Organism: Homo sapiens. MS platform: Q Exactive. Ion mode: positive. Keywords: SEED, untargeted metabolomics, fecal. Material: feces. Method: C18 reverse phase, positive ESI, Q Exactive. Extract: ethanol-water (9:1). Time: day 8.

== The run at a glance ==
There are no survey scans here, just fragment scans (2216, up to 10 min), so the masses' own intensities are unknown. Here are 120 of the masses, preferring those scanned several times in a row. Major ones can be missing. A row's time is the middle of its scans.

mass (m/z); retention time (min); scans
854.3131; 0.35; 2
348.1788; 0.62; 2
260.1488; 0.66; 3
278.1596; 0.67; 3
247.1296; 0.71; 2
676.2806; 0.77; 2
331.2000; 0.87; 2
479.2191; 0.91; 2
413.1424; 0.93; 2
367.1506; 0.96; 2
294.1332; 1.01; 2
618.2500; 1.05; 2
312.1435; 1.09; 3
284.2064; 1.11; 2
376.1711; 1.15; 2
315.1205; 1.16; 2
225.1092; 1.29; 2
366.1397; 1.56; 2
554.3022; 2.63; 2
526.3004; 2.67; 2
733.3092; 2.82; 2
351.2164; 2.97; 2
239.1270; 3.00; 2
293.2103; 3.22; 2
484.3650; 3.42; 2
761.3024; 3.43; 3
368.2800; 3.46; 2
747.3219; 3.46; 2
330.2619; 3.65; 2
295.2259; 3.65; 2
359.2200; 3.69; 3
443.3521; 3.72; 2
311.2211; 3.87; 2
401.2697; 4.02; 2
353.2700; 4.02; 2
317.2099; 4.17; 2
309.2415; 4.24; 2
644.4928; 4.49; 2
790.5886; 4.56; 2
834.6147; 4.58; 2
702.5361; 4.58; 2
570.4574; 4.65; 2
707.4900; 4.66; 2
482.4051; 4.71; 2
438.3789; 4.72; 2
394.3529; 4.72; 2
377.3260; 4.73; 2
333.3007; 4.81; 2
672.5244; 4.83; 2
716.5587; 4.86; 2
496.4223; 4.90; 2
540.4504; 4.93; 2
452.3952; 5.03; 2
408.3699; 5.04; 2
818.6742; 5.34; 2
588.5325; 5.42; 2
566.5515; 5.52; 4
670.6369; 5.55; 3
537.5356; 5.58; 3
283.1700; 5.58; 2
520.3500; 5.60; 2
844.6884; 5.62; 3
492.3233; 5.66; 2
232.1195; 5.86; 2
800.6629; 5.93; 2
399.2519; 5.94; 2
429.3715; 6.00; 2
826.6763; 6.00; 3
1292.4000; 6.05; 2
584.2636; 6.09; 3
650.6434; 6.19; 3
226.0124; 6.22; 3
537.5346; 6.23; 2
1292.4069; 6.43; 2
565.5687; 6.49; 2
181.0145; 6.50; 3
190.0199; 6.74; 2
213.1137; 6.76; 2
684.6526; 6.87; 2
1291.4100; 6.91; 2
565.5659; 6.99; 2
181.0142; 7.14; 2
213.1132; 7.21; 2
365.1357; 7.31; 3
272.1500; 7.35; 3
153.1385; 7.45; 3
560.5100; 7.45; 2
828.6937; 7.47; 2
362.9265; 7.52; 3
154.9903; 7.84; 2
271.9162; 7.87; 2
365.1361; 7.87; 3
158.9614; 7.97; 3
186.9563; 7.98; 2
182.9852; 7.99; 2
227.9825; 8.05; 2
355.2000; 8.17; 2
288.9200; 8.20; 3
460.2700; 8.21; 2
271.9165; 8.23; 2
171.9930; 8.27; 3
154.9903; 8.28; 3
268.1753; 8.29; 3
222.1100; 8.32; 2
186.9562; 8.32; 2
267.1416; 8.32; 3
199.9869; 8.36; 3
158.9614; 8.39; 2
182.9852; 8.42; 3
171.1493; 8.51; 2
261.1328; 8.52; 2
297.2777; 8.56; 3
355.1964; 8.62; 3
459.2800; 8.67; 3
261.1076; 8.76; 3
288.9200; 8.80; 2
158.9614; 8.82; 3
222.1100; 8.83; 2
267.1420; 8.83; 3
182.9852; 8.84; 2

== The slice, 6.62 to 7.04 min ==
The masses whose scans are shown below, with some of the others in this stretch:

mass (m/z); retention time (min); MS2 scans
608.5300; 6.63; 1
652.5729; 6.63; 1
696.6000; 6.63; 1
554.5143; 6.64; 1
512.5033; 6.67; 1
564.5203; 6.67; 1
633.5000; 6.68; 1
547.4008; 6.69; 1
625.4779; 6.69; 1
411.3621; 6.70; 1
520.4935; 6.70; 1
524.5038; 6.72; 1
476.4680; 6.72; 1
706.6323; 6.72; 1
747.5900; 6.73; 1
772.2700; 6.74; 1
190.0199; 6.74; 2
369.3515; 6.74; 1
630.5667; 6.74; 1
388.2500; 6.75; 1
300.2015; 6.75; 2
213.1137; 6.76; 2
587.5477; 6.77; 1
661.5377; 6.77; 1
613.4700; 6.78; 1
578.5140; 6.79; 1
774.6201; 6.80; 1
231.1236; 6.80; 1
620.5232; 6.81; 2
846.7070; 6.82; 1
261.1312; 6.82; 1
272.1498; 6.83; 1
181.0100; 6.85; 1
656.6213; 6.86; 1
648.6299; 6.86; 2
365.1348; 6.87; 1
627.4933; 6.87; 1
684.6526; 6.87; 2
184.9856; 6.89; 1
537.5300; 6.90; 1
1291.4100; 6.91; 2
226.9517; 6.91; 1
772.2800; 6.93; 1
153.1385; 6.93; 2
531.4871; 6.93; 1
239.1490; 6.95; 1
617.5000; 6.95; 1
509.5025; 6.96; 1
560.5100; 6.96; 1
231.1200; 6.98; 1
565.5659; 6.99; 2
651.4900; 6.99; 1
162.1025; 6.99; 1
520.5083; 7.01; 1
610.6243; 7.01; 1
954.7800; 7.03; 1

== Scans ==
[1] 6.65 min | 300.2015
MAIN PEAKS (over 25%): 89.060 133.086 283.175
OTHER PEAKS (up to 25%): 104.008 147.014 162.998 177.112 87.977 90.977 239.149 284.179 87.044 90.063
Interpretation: [M+NH4]+ of C12H26O7, probably Hexaethylene glycol, OCCOCCOCCOCCOCCOCCO.
Ranked candidates for C12H26O7 [M+NH4]+:
- Hexaethylene glycol, OCCOCCOCCOCCOCCOCCO, p=0.71
- something else, p=0.29
Assigned peaks:
- 89.060 C4H9O2+
- 133.086 C6H13O3+
- 239.149 C10H23O6+
- 283.175 C12H27O7+

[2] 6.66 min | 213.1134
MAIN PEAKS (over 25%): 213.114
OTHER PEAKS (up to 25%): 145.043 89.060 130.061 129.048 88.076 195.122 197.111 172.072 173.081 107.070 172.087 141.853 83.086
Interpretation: Tentative composition C12H13N4+. This ion alone may not settle the call.

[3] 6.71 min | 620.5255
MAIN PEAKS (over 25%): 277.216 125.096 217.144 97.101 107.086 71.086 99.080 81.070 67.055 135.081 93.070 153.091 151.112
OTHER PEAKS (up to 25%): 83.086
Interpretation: Tentative composition C38H70NO5+.
Assigned peaks:
- 67.055 C5H7+
- 71.086 C5H11+
- 81.070 C6H9+
- 83.086 C6H11+
- 93.070 C7H9+
- 97.101 C7H13+
- 99.080 C6H11O+
- 107.086 C8H11+
- 125.096 C8H13O+
- 135.081 C9H11O+
- 151.112 C10H15O+
- 153.091 C9H13O2+
- 217.144 C11H21O4+
- 277.216 C18H29O2+

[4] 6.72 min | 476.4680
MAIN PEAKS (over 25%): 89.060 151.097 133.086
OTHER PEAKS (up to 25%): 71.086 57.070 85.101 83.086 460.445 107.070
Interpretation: Tentatively 2-[2-(2-docosoxyethoxy)ethoxy]ethanol, CCCCCCCCCCCCCCCCCCCCCCOCCOCCOCCO or a related isomer (C28H58O4, [M+NH4]+). Class: Organooxygen compounds.
Assigned peaks:
- 57.070 C4H9+
- 71.086 C5H11+
- 85.101 C6H13+
- 151.097 C6H15O4+

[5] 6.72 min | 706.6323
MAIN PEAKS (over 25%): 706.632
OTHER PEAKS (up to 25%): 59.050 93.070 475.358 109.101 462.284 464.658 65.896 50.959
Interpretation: Likely the lipid Cer 42:0;O4 (C42H85NO5, [M+Na]+). This ion alone may not settle the call.
Assigned peaks:
- 59.050 C3H7O+
- 93.070 C7H9+
- 109.101 C8H13+
- 706.632 precursor

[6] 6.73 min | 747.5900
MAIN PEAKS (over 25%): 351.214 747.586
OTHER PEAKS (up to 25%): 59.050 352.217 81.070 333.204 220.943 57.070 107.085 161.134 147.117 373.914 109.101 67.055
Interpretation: Fragments with one fitting formula: 147.117 C11H15+, 81.070 C6H9+, 59.050 C3H7O+, 57.070 C4H9+. No formula scored well. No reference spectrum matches.

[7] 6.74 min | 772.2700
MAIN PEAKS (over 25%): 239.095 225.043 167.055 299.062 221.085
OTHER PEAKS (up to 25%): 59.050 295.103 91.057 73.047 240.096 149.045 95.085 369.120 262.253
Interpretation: Reads as siloxane background ion.

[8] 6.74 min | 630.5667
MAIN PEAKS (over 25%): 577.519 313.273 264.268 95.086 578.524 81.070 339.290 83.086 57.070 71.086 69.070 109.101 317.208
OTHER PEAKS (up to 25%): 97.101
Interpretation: Composition C37H76NO6+; not identified further. Class: Glycerolipids.
Assigned peaks:
- 57.070 C4H9+
- 69.070 C5H9+
- 71.086 C5H11+
- 81.070 C6H9+
- 83.086 C6H11+
- 95.086 C7H11+
- 97.101 C7H13+
- 109.101 C8H13+
- 264.268 C18H34N+
- 313.273 C19H37O3+
- 339.290 C21H39O3+
- 577.519 C37H69O4+

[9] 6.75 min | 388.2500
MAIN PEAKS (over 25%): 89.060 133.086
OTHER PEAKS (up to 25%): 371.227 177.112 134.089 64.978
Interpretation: Fragments with one fitting formula: 89.060 C4H9O2+. Ranked ion formulas (unconfirmed): C20H38NO4S+ 0.34. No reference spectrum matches.

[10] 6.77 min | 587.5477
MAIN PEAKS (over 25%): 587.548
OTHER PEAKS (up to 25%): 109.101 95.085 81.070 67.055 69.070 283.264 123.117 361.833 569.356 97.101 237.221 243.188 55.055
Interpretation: Fragments with one fitting formula: 123.117 C9H15+, 109.101 C8H13+, 97.101 C7H13+, 95.085 C7H11+, 81.070 C6H9+, 69.070 C5H9+, 67.055 C5H7+, 55.055 C4H7+. Ranked ion formulas (unconfirmed): C38H71N2O2+ 0.23. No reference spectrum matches.

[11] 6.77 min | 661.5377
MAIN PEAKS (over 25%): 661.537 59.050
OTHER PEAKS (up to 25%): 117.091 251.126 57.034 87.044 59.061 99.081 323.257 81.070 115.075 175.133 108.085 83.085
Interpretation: Tentative composition C39H74NaO6+.
Assigned peaks:
- 57.034 C3H5O+
- 59.050 C3H7O+
- 81.070 C6H9+
- 83.085 C6H11+
- 87.044 C4H7O2+
- 99.081 C6H11O+
- 115.075 C6H11O2+
- 117.091 C6H13O2+
- 175.133 C9H19O3+
- 661.537 precursor

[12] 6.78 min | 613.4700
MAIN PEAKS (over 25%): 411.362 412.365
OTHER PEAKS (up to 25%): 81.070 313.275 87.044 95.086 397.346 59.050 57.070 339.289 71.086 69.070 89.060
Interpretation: Tentative composition C36H61N4O4+.
Assigned peaks:
- 57.070 C4H9+
- 59.050 C3H7O+
- 71.086 C5H11+
- 81.070 C6H9+
- 87.044 C4H7O2+
- 95.086 C7H11+
- 313.275 C19H37O3+
- 339.289 C21H39O3+
- 397.346 C28H45O+
- 411.362 C29H47O+

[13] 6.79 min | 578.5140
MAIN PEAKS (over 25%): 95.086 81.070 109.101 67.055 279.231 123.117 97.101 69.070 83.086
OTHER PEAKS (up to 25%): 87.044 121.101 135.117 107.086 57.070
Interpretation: A weak lead: Cer 34:0;O3, C34H69NO4, [M+Na]+. This ion alone may not settle the call.
Assigned peaks:
- 57.070 C4H9+
- 67.055 C5H7+
- 69.070 C5H9+
- 81.070 C6H9+
- 83.086 C6H11+
- 87.044 C4H7O2+
- 95.086 C7H11+
- 97.101 C7H13+
- 107.086 C8H11+
- 109.101 C8H13+
- 121.101 C9H13+
- 123.117 C9H15+
- 135.117 C10H15+

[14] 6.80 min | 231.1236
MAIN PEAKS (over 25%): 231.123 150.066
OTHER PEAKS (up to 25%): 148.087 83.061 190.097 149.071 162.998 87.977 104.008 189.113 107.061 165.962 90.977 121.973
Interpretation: Composition C12H15N4O+; not identified further. A better scan would help confirm this.
Assigned peaks:
- 83.061 C4H7N2+
- 107.061 C6H7N2+
- 148.087 C8H10N3+
- 149.071 C8H9N2O+
- 150.066 C7H8N3O+
- 189.113 C10H13N4+
- 190.097 C10H12N3O+
- 231.123 precursor

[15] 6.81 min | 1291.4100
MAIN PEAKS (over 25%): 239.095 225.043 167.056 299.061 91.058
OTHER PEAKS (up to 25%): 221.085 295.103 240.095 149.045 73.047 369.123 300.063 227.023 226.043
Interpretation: Reads as siloxane background ion.

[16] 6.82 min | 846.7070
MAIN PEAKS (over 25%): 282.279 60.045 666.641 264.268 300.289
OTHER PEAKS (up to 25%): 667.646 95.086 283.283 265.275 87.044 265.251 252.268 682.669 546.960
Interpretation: Ion C48H96NO10+, likely [M+H]+ of C48H95NO10; structure open.
Assigned peaks:
- 60.045 C2H6NO+
- 87.044 C4H7O2+
- 95.086 C7H11+
- 252.268 C17H34N+
- 264.268 C18H34N+
- 282.279 C18H36NO+
- 300.289 C18H38NO2+
- 666.641 C42H84NO4+
- 682.669 C43H88NO4+

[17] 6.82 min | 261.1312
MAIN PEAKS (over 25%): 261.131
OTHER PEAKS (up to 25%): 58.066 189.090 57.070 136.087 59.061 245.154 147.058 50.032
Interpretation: Tentative composition C10H22NaO6+. This ion alone may not settle the call.

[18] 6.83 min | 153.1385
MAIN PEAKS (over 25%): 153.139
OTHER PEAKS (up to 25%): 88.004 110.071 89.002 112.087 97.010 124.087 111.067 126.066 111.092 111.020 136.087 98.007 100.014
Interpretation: Tentative composition C9H17N2+. A better scan would help confirm this.

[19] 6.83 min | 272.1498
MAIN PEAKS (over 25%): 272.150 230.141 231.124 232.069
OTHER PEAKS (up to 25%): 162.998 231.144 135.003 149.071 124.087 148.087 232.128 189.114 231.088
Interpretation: Tentative composition C14H18N5O+. This ion alone may not settle the call.
Assigned peaks:
- 124.087 C6H10N3+
- 148.087 C8H10N3+
- 149.071 C8H9N2O+
- 230.141 C12H16N5+
- 231.124 C12H15N4O+
- 272.150 precursor

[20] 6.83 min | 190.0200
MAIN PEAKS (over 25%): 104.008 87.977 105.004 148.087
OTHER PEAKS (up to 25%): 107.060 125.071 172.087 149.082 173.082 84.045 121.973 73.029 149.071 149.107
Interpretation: No formula scored well. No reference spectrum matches.

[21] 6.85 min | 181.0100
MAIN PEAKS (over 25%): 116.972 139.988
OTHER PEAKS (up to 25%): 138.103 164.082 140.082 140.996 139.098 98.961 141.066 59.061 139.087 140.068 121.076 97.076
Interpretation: No formula scored well. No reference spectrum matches.

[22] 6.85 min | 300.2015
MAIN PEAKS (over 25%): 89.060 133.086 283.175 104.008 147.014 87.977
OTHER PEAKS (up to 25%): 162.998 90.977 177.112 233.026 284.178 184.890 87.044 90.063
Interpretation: [M+NH4]+ of C12H26O7, probably Hexaethylene glycol, OCCOCCOCCOCCOCCOCCO. Class: Organooxygen compounds.
Ranked candidates for C12H26O7 [M+NH4]+:
- Hexaethylene glycol, OCCOCCOCCOCCOCCOCCO, p=0.70
- something else, p=0.30
Assigned peaks:
- 89.060 C4H9O2+
- 133.086 C6H13O3+
- 283.175 C12H27O7+

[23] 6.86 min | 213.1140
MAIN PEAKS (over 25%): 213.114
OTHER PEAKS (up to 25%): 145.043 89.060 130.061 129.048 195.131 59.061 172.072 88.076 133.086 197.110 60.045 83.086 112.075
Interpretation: Fragments with one fitting formula: 89.060 C4H9O2+, 83.086 C6H11+, 59.061 C2H7N2+. No formula scored well. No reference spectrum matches.

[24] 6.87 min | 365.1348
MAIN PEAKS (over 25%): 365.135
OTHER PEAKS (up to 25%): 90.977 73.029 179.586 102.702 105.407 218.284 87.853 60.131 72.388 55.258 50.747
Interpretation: Tentative composition C20H22NaO5+. This ion alone may not settle the call.

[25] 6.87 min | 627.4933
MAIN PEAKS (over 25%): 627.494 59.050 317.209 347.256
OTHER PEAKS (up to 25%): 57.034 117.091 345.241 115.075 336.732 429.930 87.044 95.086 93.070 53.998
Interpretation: Fragments with one fitting formula: 95.086 C7H11+, 93.070 C7H9+, 87.044 C4H7O2+, 59.050 C3H7O+, 57.034 C3H5O+. Ranked ion formulas (unconfirmed): C35H67N2O7+ 0.45. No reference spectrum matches.

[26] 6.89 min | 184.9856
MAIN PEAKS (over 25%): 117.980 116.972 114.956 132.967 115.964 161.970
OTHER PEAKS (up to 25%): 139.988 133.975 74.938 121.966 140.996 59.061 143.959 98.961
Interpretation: Reads as inorganic or metal-containing ion.

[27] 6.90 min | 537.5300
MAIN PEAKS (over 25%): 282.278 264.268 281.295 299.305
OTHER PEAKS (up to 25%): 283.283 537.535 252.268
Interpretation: Tentative composition C34H69N2O2+.
Ranked candidates for C34H68N2O2 [M+H]+:
- N-[2-(hexadecanoylamino)ethyl]hexadecanamide, CCCCCCCCCCCCCCCC(=O)NCCNC(=O)CCCCCCCCCCCCCCC, p=0.33
- N-(2-aminoethyl)-N-hexadecanoylhexadecanamide, CCCCCCCCCCCCCCCC(=O)N(CCN)C(=O)CCCCCCCCCCCCCCC, p=0.04
- something else, p=0.63
Assigned peaks:
- 264.268 C18H34N+
- 281.295 C18H37N2+
- 282.278 C18H36NO+
- 299.305 C18H39N2O+
- 537.535 precursor

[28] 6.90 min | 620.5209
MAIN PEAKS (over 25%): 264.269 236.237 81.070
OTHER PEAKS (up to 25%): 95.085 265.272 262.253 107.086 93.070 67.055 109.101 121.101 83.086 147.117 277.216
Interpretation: Fragments with one fitting formula: 147.117 C11H15+, 121.101 C9H13+, 109.101 C8H13+, 107.086 C8H11+, 95.085 C7H11+, 93.070 C7H9+, 83.086 C6H11+, 81.070 C6H9+, 67.055 C5H7+. Ranked ion formulas (unconfirmed): C38H70NO5+ 0.24. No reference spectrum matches.

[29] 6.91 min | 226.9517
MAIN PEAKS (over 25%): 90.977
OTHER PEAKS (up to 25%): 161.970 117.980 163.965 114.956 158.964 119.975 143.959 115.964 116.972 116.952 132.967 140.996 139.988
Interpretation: Reads as salt cluster ion.

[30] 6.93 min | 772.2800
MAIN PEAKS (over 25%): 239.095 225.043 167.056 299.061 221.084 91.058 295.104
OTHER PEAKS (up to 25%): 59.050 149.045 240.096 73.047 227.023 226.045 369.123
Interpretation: Reads as siloxane background ion.

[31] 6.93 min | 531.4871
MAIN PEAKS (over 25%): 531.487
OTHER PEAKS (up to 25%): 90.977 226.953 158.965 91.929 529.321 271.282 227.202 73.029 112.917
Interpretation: Composition C32H64N2NaO2+; not identified further. This ion alone may not settle the call.

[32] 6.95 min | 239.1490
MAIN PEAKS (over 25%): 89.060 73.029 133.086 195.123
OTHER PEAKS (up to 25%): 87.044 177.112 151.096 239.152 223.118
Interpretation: [M+H]+ of C10H22O6, probably pentaethylene glycol, OCCOCCOCCOCCOCCO.
Ranked candidates for C10H22O6 [M+H]+:
- pentaethylene glycol, OCCOCCOCCOCCOCCO, p=0.88
- something else, p=0.12
Assigned peaks:
- 73.029 C3H5O2+
- 87.044 C4H7O2+
- 89.060 C4H9O2+
- 133.086 C6H13O3+
- 151.096 C6H15O4+
- 177.112 C8H17O4+
- 195.123 C8H19O5+
- 223.118 C9H19O6+

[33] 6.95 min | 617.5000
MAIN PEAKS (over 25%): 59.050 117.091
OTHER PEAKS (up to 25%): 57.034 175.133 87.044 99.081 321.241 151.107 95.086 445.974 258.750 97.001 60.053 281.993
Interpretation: Ranked ion formulas (unconfirmed): C35H69O8+ 0.55. If right, neutral C35H68O8, [M+H]+. Assuming C35H69O8+: fragment formulas: 321.241 C20H33O3+, 175.133 C9H19O3+, 117.091 C6H13O2+, 99.081 C6H11O+, 95.086 C7H11+, 87.044 C4H7O2+, 59.050 C3H7O+, 57.034 C3H5O+. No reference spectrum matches.

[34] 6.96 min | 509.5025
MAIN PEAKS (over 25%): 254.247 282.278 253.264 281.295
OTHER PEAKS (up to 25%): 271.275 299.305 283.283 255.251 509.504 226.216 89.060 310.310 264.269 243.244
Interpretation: Likely N-[2-(tetradecanoylamino)ethyl]hexadecanamide, CCCCCCCCCCCCCCCC(=O)NCCNC(=O)CCCCCCCCCCCCC or a close isomer (C32H64N2O2, [M+H]+).
Assigned peaks:
- 226.216 C14H28NO+
- 253.264 C16H33N2+
- 254.247 C16H32NO+
- 271.275 C16H35N2O+
- 281.295 C18H37N2+
- 282.278 C18H36NO+
- 299.305 C18H39N2O+
- 310.310 C20H40NO+
- 509.504 precursor

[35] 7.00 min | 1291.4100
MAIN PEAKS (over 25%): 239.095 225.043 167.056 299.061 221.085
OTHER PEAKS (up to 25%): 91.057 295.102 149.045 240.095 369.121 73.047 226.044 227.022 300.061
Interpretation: Reads as siloxane background ion.

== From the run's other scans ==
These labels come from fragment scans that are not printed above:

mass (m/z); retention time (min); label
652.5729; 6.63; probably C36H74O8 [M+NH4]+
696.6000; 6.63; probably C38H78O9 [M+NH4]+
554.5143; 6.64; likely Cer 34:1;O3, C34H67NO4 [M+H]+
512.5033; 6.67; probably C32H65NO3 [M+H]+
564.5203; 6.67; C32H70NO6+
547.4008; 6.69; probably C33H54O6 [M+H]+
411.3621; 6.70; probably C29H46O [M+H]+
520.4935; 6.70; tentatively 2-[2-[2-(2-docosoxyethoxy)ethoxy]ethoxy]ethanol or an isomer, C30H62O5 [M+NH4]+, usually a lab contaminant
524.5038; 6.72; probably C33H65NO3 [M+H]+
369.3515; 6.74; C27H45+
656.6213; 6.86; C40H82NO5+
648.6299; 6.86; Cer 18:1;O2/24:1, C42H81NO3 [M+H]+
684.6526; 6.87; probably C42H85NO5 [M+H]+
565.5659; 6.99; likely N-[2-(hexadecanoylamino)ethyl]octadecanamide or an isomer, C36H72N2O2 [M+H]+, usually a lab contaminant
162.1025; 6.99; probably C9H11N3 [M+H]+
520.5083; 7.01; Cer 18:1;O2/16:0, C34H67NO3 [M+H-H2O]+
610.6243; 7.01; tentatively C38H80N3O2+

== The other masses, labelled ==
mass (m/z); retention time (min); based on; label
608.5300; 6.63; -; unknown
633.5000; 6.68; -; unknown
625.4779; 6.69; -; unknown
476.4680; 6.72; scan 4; tentatively 2-[2-(2-docosoxyethoxy)ethoxy]ethanol or an isomer, C28H58O4 [M+NH4]+, usually a lab contaminant
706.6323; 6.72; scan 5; likely Cer 42:0;O4, C42H85NO5 [M+Na]+
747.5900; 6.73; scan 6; unknown
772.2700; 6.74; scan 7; probably a siloxane background ion
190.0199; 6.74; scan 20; unknown
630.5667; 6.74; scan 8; C37H76NO6+
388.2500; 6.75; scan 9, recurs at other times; unknown (perhaps background, or a peak's tail)
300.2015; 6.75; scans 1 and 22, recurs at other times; likely Hexaethylene glycol, C12H26O7 [M+NH4]+, usually a lab contaminant (perhaps background, or a peak's tail)
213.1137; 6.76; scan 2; tentatively C12H13N4+
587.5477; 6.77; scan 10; unknown
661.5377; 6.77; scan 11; tentatively C39H74NaO6+
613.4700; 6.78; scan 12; tentatively C36H61N4O4+
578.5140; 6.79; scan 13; tentatively Cer 34:0;O3, C34H69NO4 [M+Na]+
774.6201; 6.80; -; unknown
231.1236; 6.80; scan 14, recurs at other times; probably C12H15N4O+ (perhaps background, or a peak's tail)
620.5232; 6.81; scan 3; tentatively C38H70NO5+
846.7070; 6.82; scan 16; probably C48H95NO10 [M+H]+
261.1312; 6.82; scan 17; tentatively C10H22NaO6+
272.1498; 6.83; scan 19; tentatively C14H18N5O+
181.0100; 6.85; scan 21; unknown
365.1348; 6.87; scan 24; tentatively C20H22NaO5+
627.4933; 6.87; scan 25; unknown
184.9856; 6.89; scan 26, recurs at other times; probably an inorganic or metal-containing ion (perhaps background, or a peak's tail)
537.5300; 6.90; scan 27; tentatively C34H69N2O2+
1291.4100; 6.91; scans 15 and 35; probably a siloxane background ion
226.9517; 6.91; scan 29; probably a salt cluster ion
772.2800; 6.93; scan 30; probably a siloxane background ion
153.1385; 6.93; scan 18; tentatively C9H17N2+
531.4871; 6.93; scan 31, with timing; probably [M+Na]+ of the molecule that gives 509.5025 (C32H64N2O2), usually a lab contaminant
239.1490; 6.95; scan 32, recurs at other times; likely pentaethylene glycol, C10H22O6 [M+H]+, usually a lab contaminant (perhaps background, or a peak's tail)
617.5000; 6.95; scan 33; unknown
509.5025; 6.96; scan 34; likely N-[2-(tetradecanoylamino)ethyl]hexadecanamide or an isomer, C32H64N2O2 [M+H]+, usually a lab contaminant
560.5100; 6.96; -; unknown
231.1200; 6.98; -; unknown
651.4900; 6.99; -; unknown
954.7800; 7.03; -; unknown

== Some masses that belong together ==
- At 6.96 min, 2 masses probably come from one molecule, likely N-[2-(tetradecanoylamino)ethyl]hexadecanamide or an isomer (C32H64N2O2), usually a lab contaminant: 509.5025 [M+H]+ and 531.4871 [M+Na]+.